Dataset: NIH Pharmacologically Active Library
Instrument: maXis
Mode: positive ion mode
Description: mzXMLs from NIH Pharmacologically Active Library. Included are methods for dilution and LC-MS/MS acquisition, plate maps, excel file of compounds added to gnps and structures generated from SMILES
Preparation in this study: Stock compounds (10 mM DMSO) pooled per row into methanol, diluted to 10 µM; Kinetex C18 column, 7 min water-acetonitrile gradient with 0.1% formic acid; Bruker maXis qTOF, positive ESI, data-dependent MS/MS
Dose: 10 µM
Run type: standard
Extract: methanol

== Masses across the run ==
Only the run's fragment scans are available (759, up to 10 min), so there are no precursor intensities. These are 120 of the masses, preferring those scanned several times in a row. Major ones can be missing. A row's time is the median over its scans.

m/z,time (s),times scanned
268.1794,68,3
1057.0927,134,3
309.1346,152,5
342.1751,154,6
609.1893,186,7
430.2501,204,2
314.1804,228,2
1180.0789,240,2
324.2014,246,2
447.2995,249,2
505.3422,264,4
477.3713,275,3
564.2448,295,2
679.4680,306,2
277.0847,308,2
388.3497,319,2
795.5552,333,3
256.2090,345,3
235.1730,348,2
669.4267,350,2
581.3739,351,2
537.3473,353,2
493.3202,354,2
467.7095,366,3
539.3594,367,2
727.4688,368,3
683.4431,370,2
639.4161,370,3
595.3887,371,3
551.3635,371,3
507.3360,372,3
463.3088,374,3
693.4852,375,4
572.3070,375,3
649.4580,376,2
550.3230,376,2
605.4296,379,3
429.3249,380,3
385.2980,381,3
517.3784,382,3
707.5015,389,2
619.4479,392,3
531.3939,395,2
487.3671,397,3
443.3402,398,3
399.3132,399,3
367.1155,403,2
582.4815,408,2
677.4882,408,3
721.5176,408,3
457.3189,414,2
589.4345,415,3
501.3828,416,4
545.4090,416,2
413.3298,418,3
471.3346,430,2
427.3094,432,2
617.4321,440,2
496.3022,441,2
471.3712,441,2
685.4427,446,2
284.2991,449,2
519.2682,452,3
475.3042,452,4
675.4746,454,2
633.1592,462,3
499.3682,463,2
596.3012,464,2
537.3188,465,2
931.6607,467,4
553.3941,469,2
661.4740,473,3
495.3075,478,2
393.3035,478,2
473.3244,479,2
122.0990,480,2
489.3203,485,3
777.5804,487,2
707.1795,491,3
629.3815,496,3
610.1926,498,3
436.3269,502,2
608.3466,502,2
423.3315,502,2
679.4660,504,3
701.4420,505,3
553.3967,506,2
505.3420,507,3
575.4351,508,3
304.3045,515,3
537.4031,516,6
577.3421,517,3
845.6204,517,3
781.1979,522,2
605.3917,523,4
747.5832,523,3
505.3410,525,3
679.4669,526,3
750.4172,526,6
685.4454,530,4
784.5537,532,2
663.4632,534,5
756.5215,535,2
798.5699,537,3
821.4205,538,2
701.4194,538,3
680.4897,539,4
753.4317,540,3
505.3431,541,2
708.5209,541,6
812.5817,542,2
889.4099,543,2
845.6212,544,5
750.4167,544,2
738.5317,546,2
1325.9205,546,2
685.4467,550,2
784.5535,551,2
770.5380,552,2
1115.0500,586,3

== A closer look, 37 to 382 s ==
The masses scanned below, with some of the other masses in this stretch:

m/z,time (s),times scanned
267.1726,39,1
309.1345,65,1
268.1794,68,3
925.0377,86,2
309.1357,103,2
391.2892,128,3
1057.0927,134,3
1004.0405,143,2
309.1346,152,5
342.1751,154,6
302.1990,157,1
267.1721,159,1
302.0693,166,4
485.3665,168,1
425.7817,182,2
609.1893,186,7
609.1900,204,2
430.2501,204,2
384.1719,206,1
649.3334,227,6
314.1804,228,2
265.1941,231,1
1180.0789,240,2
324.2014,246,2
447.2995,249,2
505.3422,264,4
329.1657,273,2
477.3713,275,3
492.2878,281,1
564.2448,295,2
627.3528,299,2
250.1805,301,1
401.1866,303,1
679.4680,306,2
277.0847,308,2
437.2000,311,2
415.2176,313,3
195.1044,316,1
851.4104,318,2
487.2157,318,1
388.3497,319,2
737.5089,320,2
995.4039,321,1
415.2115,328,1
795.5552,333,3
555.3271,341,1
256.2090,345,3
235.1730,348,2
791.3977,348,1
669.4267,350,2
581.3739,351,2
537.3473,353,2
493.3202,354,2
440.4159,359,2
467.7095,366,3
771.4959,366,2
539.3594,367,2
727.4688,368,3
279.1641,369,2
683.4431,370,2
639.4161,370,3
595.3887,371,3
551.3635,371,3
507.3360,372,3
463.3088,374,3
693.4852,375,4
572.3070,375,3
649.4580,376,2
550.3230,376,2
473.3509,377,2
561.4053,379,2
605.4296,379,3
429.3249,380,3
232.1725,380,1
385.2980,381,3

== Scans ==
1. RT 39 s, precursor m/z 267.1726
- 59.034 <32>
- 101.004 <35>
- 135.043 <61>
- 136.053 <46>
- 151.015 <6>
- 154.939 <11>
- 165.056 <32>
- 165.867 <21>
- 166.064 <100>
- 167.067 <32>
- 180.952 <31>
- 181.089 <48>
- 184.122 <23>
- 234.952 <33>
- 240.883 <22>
Likely Trimetazidine, COc1ccc(CN2CCNCC2)c(OC)c1OC (C14H22N2O3, [M+H]+). (p = 0.79). Likely class: Benzene and substituted derivatives.
Peak assignments:
135.043 C8H7O2+ (C6H16N2O lost)
165.056 C9H9O3+ (C5H14N2 lost)
Candidates for C14H22N2O3 [M+H]+, with the chance of each:
Trimetazidine, COc1ccc(CN2CCNCC2)c(OC)c1OC (0.79)
other (0.21)

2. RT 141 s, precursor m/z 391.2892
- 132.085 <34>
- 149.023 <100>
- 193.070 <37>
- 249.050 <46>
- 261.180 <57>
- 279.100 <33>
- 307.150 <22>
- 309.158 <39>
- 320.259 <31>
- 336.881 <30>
Best ion formula, uncertain: C24H39O4+. This scan alone may not settle the call. Some main peaks are unassigned, so the spectrum may be mixed.

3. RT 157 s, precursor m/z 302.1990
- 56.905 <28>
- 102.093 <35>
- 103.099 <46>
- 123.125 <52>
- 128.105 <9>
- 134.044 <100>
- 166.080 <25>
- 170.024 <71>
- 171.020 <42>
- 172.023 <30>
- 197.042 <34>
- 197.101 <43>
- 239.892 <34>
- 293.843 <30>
Best ion formula, uncertain: C15H28NO5+. This scan alone may not settle the call. Some main peaks are unassigned, so the spectrum may be mixed.

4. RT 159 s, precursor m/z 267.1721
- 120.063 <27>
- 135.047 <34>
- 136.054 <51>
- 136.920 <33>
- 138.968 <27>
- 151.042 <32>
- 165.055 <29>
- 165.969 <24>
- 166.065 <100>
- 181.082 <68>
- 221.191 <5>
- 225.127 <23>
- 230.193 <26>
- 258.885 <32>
Ion formula C14H23N2O3+; adduct and structure open. Some main peaks are unassigned, so the spectrum may be mixed.

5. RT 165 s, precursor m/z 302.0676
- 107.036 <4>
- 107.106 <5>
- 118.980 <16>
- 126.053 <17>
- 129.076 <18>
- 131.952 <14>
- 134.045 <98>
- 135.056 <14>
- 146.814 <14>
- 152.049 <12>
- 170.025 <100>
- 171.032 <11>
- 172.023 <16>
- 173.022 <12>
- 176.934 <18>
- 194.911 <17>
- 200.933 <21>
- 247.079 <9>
[M+H]+ of C10H12ClN5O4; a weak lead is 2-Chloroadenosine, Nc1nc(Cl)nc2c1ncn2C1OC(CO)C(O)C1O or something close to it. (p = 0.57).
Peak assignments:
129.076 C4H9N4O+ (C6H4ClNO3 lost)
171.032 C7H8ClN2O+ (C3H5N3O3 lost)
173.022 C5H6ClN4O+ (C5H7NO3 lost)
Candidates for C10H12ClN5O4 [M+H]+, with the chance of each:
2-Chloroadenosine, Nc1nc(Cl)nc2c1ncn2C1OC(CO)C(O)C1O (0.33)
9-(b-Arabinofuranosyl)-8-chloroadenine, Nc1ncnc2c1nc(Cl)n2C1OC(CO)C(O)C1O (0.11)
other (0.56)

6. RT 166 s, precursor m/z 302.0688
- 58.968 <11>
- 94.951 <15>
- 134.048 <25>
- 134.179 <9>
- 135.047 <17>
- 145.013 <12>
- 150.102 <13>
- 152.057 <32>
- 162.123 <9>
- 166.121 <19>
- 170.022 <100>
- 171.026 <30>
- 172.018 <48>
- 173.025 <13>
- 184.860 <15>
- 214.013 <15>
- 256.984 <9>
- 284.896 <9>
[M+H]+ of C10H12ClN5O4; a weak lead is 2-Chloroadenosine, Nc1nc(Cl)nc2c1ncn2C1OC(CO)C(O)C1O or something close to it. (p = 0.57).
Peak assignments:
58.968 C2Cl+
94.951 CClO3+
150.102 C8H12N3+ (C2HClN2O4 lost)
170.022 C5H5ClN5+ (C5H8O4 lost)
172.018 C7H7ClNO2+ (C3H6N4O2 lost)
214.013 C6H5ClN5O2+ (C4H8O2 lost)
Candidates for C10H12ClN5O4 [M+H]+, with the chance of each:
2-Chloroadenosine, Nc1nc(Cl)nc2c1ncn2C1OC(CO)C(O)C1O (0.33)
9-(b-Arabinofuranosyl)-8-chloroadenine, Nc1ncnc2c1nc(Cl)n2C1OC(CO)C(O)C1O (0.05)
other (0.62)

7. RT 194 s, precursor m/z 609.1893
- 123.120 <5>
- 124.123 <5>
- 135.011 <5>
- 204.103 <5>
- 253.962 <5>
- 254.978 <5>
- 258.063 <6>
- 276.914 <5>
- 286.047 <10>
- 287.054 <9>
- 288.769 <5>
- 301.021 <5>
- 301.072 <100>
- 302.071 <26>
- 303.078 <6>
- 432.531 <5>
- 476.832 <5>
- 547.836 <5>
Best ion formula, uncertain: C28H33O15+. (p = 0.66).
Peak assignments:
287.054 C15H11O6+
301.021 C11H9O10+

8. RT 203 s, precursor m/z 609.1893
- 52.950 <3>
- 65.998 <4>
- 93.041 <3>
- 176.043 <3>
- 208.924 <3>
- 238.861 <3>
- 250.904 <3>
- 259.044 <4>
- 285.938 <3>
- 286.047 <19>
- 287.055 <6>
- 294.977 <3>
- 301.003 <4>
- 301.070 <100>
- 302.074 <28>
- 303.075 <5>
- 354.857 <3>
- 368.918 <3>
Best ion formula, uncertain: C28H33O15+. (p = 0.55).
Peak assignments:
287.055 C15H11O6+
301.070 C16H13O6+

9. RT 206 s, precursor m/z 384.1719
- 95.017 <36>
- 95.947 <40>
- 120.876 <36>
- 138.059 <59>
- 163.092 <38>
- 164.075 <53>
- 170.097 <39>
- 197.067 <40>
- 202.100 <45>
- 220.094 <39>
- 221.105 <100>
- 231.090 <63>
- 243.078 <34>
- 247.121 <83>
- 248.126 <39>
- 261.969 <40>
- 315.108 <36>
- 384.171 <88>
Likely Quetiapine, OCCOCCN1CCN(C2=Nc3ccccc3Sc3ccccc32)CC1 or a close isomer (C21H25N3O2S, [M+H]+). This scan alone may not settle the call. (p = 0.83).
Peak assignments:
95.017 C2H7O2S+
138.059 C4H12NO2S+
164.075 C6H14NO2S+
202.100 C8H16N3OS+ (C13H10O lost)
221.105 C15H13N2+ (C6H13NO2S lost)
231.090 C16H11N2+
243.078 C18H11O+
247.121 C17H15N2+ (C4H11NO2S lost)
384.171 precursor
Candidates for C21H25N3O2S [M+H]+, with the chance of each:
Quetiapine, OCCOCCN1CCN(C2=Nc3ccccc3Sc3ccccc32)CC1 (0.26)
COCC(CO)N1CCN(C2=Nc3ccccc3Sc3ccccc32)CC1 (0.05)
other (0.69)

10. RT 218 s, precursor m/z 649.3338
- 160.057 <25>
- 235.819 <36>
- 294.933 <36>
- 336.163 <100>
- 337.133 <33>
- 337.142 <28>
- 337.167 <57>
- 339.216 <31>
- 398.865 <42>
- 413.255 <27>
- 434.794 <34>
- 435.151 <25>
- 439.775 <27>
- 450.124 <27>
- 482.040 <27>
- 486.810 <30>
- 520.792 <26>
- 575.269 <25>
[2M+H]+ of C20H21FN2O; best candidate, uncertain: Citalopram, CN(C)CCCC1(c2ccc(F)cc2)OCc2cc(C#N)ccc21. Another ion of the same compound would help confirm this. (p = 0.57).
Peak assignments:
450.124 C29H18F2NO2+ (C11H25N3 lost)

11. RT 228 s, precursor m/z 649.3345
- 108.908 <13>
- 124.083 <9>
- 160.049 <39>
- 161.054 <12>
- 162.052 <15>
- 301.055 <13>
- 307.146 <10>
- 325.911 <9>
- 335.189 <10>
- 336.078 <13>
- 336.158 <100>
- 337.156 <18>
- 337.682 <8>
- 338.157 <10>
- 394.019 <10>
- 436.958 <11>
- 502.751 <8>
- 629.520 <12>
[2M+H]+ of C20H21FN2O; a weak lead is Citalopram, CN(C)CCCC1(c2ccc(F)cc2)OCc2cc(C#N)ccc21 or something close to it. Another ion of the same compound would help confirm this. (p = 0.57).
Peak assignments:
160.049 C8H6N3O+

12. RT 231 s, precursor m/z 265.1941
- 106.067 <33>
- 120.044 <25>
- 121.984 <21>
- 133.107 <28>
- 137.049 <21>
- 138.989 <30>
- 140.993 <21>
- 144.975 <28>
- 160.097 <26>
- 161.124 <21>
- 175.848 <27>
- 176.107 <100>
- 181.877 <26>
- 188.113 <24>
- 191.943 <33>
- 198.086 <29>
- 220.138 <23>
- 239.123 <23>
Best ion formula, uncertain: C15H25N2O2+. This scan alone may not settle the call. Some main peaks are unassigned, so the spectrum may be mixed.

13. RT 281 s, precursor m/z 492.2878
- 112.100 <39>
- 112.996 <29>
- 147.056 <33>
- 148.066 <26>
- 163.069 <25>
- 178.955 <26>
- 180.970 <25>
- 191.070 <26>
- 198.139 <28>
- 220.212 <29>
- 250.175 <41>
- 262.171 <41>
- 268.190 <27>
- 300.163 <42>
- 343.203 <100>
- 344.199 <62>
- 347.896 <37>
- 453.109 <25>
Likely Lidoflazine, Cc1cccc(C)c1NC(=O)CN1CCN(CCCC(c2ccc(F)cc2)c2ccc(F)cc2)CC1 (C30H35F2N3O, [M+H]+). This scan alone may not settle the call. (p = 0.88).
Peak assignments:
147.056 C8H7N2O+
148.066 C5H8F2N3+
343.203 C25H27O+ (C5H9F2N3 lost)
344.199 C24H26NO+ (C6H10F2N2 lost)
Candidates for C30H35F2N3O [M+H]+, with the chance of each:
Lidoflazine, Cc1cccc(C)c1NC(=O)CN1CCN(CCCC(c2ccc(F)cc2)c2ccc(F)cc2)CC1 (0.88)
other (0.12)

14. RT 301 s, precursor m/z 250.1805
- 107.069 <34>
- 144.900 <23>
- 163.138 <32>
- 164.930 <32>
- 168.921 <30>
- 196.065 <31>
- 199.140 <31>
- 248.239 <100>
Best ion formula, uncertain: C15H24NO2+. Some main peaks are unassigned, so the spectrum may be mixed.

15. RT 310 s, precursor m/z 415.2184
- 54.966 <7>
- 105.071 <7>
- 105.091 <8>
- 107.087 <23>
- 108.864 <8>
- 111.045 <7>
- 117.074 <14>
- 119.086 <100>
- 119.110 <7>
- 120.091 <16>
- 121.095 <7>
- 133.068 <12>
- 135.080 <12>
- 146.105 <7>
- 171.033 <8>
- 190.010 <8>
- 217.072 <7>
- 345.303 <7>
Best ion formula, uncertain: C24H32ClN2O2+. This scan alone may not settle the call. (p = 0.75).
Peak assignments:
105.071 C8H9+
105.091 C5H13O2+
111.045 C6H7O2+
119.086 C9H11+
135.080 C9H11O+
171.033 C7H8ClN2O+
217.072 C9H14ClN2O2+ (C15H18 lost)

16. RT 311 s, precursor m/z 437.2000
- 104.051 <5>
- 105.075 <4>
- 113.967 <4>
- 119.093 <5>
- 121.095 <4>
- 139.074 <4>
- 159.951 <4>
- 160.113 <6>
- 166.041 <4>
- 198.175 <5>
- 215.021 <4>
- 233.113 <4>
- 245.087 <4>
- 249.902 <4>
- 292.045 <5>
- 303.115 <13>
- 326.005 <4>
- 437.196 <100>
Best ion formula, uncertain: C24H31ClN2NaO2+. Another ion of the same compound would help confirm this.

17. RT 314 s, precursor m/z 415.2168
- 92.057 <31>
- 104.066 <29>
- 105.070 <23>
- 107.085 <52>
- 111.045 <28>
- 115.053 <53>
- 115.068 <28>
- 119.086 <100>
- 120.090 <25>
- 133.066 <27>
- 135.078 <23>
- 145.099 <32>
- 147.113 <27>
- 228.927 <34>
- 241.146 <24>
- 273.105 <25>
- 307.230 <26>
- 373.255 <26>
Best ion formula, uncertain: C24H31O6+. This scan alone may not settle the call.

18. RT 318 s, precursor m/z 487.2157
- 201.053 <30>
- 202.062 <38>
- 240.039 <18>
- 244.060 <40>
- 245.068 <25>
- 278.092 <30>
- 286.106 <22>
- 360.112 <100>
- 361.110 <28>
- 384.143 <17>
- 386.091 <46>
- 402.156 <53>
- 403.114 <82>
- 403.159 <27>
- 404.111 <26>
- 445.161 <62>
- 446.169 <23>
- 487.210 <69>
Likely CCCn1c(=O)c2nc(-c3ccc(OCC(=O)Nc4ccc(C#N)cc4)cc3)[nH]c2n(CCC)c1=O or a close isomer (C26H26N6O4, [M+H]+). (p = 0.88).
Peak assignments:
202.062 C10H8N3O2+
361.110 C23H13N4O+
384.143 C22H18N5O2+ (C4H9NO2 lost)
386.091 C20H12N5O4+ (C6H15N lost)
402.156 C22H20N5O3+ (C4H7NO lost)
403.114 C20H15N6O4+ (C6H12 lost)
445.161 C23H21N6O4+ (C3H6 lost)
487.210 precursor
Candidates for C26H26N6O4 [M+H]+, with the chance of each:
CCCn1c(=O)c2nc(-c3ccc(OCC(=O)Nc4ccc(C#N)cc4)cc3)[nH]c2n(CCC)c1=O (0.36)
other (0.64)

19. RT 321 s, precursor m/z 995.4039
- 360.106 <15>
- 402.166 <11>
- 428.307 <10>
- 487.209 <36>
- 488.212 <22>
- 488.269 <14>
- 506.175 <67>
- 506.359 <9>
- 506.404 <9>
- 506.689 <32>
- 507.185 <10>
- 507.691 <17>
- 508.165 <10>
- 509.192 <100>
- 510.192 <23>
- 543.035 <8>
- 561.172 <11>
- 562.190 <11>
Appears at about the same time as scan 18, and the two masses fit one molecule, C26H26N6O4, as [M+H]+ there and [2M+Na]+ here. [2M+Na]+ of C26H26N6O4; a weak lead is CCCn1c(=O)c2nc(-c3ccc(OCC(=O)Nc4ccc(C#N)cc4)cc3)[nH]c2n(CCC)c1=O or something close to it. Another ion of the same compound would help confirm this. (p = 0.57)

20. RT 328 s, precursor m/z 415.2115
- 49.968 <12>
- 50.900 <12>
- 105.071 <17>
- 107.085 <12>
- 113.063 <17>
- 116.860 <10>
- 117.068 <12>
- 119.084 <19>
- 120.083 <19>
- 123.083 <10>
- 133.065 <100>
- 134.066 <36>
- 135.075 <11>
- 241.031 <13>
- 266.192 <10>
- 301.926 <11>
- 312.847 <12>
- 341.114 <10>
Best ion formula, uncertain: C24H31O6+. (p = 0.53).
Peak assignments:
105.071 C8H9+
107.085 C8H11+
117.068 C9H9+
119.084 C9H11+
133.065 C9H9O+

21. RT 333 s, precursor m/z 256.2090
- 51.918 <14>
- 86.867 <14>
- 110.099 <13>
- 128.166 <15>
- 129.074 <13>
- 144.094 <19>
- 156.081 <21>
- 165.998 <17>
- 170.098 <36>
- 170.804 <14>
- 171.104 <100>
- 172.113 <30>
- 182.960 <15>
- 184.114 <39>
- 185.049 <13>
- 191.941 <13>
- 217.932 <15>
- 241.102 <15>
Best ion formula, uncertain: C18H26N+. This scan alone may not settle the call. Some main peaks are unassigned, so the spectrum may be mixed.

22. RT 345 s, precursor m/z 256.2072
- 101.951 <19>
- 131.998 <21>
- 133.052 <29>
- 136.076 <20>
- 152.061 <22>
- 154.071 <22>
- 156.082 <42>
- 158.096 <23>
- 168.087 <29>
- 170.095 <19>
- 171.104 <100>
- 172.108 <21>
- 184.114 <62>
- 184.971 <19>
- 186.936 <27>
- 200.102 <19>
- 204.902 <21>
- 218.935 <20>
Best ion formula, uncertain: C18H26N+. Some main peaks are unassigned, so the spectrum may be mixed.

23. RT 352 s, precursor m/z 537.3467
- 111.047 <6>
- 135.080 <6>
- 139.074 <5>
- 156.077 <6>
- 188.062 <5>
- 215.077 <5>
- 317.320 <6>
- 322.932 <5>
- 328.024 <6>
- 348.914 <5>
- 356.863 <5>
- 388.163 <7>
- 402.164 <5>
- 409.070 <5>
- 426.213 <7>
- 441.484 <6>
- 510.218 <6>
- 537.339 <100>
Best ion formula, uncertain: C28H50NaO8+. This scan alone may not settle the call.

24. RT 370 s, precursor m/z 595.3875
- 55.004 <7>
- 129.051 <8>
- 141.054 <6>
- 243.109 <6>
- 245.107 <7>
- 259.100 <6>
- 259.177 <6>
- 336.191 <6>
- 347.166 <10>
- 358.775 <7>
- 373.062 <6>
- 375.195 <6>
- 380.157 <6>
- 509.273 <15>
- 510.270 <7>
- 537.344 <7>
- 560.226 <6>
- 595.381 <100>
Best ion formula, uncertain: C33H55O9+. This scan alone may not settle the call.

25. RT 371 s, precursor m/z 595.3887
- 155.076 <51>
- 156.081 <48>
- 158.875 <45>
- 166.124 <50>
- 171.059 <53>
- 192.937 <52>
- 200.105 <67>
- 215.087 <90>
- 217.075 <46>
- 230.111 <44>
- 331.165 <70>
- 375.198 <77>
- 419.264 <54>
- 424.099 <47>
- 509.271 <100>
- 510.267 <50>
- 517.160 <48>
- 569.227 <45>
Best ion formula, uncertain: C33H55O9+. This scan alone may not settle the call.

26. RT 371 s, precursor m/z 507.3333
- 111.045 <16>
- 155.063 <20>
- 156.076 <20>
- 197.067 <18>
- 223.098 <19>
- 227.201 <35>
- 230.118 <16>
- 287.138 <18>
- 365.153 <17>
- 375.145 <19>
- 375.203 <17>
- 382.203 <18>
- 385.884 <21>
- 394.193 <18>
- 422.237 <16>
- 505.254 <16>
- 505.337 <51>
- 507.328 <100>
Best ion formula, uncertain: C29H47O7+. This scan alone may not settle the call. Some main peaks are unassigned, so the spectrum may be mixed.

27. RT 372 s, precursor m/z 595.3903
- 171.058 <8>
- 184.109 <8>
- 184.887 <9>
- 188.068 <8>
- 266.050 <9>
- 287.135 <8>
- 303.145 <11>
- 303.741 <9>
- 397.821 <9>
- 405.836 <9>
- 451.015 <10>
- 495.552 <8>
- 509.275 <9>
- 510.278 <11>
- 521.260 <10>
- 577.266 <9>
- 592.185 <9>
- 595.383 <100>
Best ion formula, uncertain: C33H55O9+. This scan alone may not settle the call.

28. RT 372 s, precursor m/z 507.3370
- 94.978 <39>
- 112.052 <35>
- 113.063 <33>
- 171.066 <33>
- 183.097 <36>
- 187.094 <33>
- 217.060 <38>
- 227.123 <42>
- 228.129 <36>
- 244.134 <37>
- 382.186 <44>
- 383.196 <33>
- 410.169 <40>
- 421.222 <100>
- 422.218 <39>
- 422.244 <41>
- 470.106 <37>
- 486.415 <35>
Best ion formula, uncertain: C29H47O7+. This scan alone may not settle the call.

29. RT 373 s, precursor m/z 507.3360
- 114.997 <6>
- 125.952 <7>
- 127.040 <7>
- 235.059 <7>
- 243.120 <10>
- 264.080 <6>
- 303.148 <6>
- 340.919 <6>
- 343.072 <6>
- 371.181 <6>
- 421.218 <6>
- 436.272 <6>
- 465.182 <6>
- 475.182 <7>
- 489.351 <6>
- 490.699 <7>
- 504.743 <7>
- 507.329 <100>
Best ion formula, uncertain: C29H47O7+. This scan alone may not settle the call.

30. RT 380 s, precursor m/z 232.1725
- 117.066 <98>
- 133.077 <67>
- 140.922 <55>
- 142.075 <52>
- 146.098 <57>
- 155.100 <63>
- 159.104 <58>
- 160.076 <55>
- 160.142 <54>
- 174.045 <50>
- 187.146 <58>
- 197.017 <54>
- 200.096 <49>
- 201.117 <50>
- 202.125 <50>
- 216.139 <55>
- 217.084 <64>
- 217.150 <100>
Best ion formula, uncertain: C15H22NO+. This scan alone may not settle the call. Some main peaks are unassigned, so the spectrum may be mixed.

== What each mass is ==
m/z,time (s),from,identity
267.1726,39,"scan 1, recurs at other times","likely Trimetazidine, C14H22N2O3 [M+H]+ (perhaps background, or a peak's tail)"
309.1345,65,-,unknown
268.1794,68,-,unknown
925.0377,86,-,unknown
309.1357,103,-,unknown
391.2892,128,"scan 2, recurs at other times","tentatively C24H39O4+ (the spectrum may be mixed) (perhaps background, or a peak's tail)"
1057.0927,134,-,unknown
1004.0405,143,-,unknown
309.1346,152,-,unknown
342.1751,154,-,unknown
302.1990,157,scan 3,tentatively C15H28NO5+ (the spectrum may be mixed)
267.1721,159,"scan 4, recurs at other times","probably C14H23N2O3+ (the spectrum may be mixed) (perhaps background, or a peak's tail)"
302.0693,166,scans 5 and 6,"tentatively 2-Chloroadenosine or an isomer, C10H12ClN5O4 [M+H]+"
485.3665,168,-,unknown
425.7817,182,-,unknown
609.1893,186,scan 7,tentatively C28H33O15+
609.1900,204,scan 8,tentatively C28H33O15+
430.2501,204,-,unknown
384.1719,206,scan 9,"likely Quetiapine or an isomer, C21H25N3O2S [M+H]+"
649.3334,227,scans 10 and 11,"tentatively Citalopram, C20H21FN2O [2M+H]+"
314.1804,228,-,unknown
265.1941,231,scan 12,tentatively C15H25N2O2+ (the spectrum may be mixed)
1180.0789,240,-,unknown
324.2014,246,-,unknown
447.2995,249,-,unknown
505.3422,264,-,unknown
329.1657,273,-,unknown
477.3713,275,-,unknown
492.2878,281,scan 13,"likely Lidoflazine, C30H35F2N3O [M+H]+"
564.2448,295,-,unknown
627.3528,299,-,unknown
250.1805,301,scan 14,tentatively C15H24NO2+ (the spectrum may be mixed)
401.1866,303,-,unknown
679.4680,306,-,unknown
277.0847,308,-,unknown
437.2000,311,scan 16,tentatively C24H31ClN2NaO2+
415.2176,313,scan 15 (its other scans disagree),tentatively C24H32ClN2O2+
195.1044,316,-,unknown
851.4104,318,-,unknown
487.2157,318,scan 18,"likely CCCn1c(=O)c2nc(-c3ccc(OCC(=O)Nc4ccc(C#N)cc4)cc3)[nH]c2n(CCC)c1=O or an isomer, C26H26N6O4 [M+H]+"
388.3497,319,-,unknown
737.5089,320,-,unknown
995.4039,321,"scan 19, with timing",probably [2M+Na]+ of the molecule that gives 487.2157 (C26H26N6O4)
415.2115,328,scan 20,tentatively C24H31O6+
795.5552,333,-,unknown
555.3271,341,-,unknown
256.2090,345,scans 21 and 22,tentatively C18H26N+ (the spectrum may be mixed)
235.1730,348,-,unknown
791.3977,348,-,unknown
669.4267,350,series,"probably a PEG-type polymer or detergent, one of a series 44.026 Da apart in neutral mass"
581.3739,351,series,"probably a PEG-type polymer or detergent, one of a series 44.026 Da apart in neutral mass"
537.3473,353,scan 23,"tentatively C28H50NaO8+, in a PEG-type series, so probably a contaminant"
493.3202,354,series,"probably a PEG-type polymer or detergent, one of a series 44.026 Da apart in neutral mass"
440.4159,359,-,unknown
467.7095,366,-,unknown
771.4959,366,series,"probably a PEG-type polymer or detergent, one of a series 44.026 Da apart in neutral mass"
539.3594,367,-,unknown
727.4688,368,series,"probably a PEG-type polymer or detergent, one of a series 44.026 Da apart in neutral mass"
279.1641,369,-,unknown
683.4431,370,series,"probably a PEG-type polymer or detergent, one of a series 44.026 Da apart in neutral mass"
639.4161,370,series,"probably a PEG-type polymer or detergent, one of a series 44.026 Da apart in neutral mass"
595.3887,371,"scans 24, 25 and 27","tentatively C33H55O9+, in a PEG-type series, so probably a contaminant"
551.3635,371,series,"probably a PEG-type polymer or detergent, one of a series 44.026 Da apart in neutral mass"
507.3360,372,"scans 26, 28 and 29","tentatively C29H47O7+ (the spectrum may be mixed), in a PEG-type series, so probably a contaminant"
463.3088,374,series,"probably a PEG-type polymer or detergent, one of a series 44.026 Da apart in neutral mass"
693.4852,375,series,"probably a PEG-type polymer or detergent, one of a series 44.026 Da apart in neutral mass"
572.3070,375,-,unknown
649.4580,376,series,"probably a PEG-type polymer or detergent, one of a series 44.026 Da apart in neutral mass"
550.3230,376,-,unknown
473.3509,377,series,"probably a PEG-type polymer or detergent, one of a series 44.026 Da apart in neutral mass"
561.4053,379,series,"probably a PEG-type polymer or detergent, one of a series 44.026 Da apart in neutral mass"
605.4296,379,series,"probably a PEG-type polymer or detergent, one of a series 44.026 Da apart in neutral mass"
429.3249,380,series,"probably a PEG-type polymer or detergent, one of a series 44.026 Da apart in neutral mass"
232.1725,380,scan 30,tentatively C15H22NO+ (the spectrum may be mixed)
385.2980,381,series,"probably a PEG-type polymer or detergent, one of a series 44.026 Da apart in neutral mass"

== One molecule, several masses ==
- At 318 s, 2 masses probably come from one molecule, likely CCCn1c(=O)c2nc(-c3ccc(OCC(=O)Nc4ccc(C#N)cc4)cc3)[nH]c2n(CCC)c1=O or an isomer (C26H26N6O4): 487.2157 [M+H]+ and 995.4039 [2M+Na]+.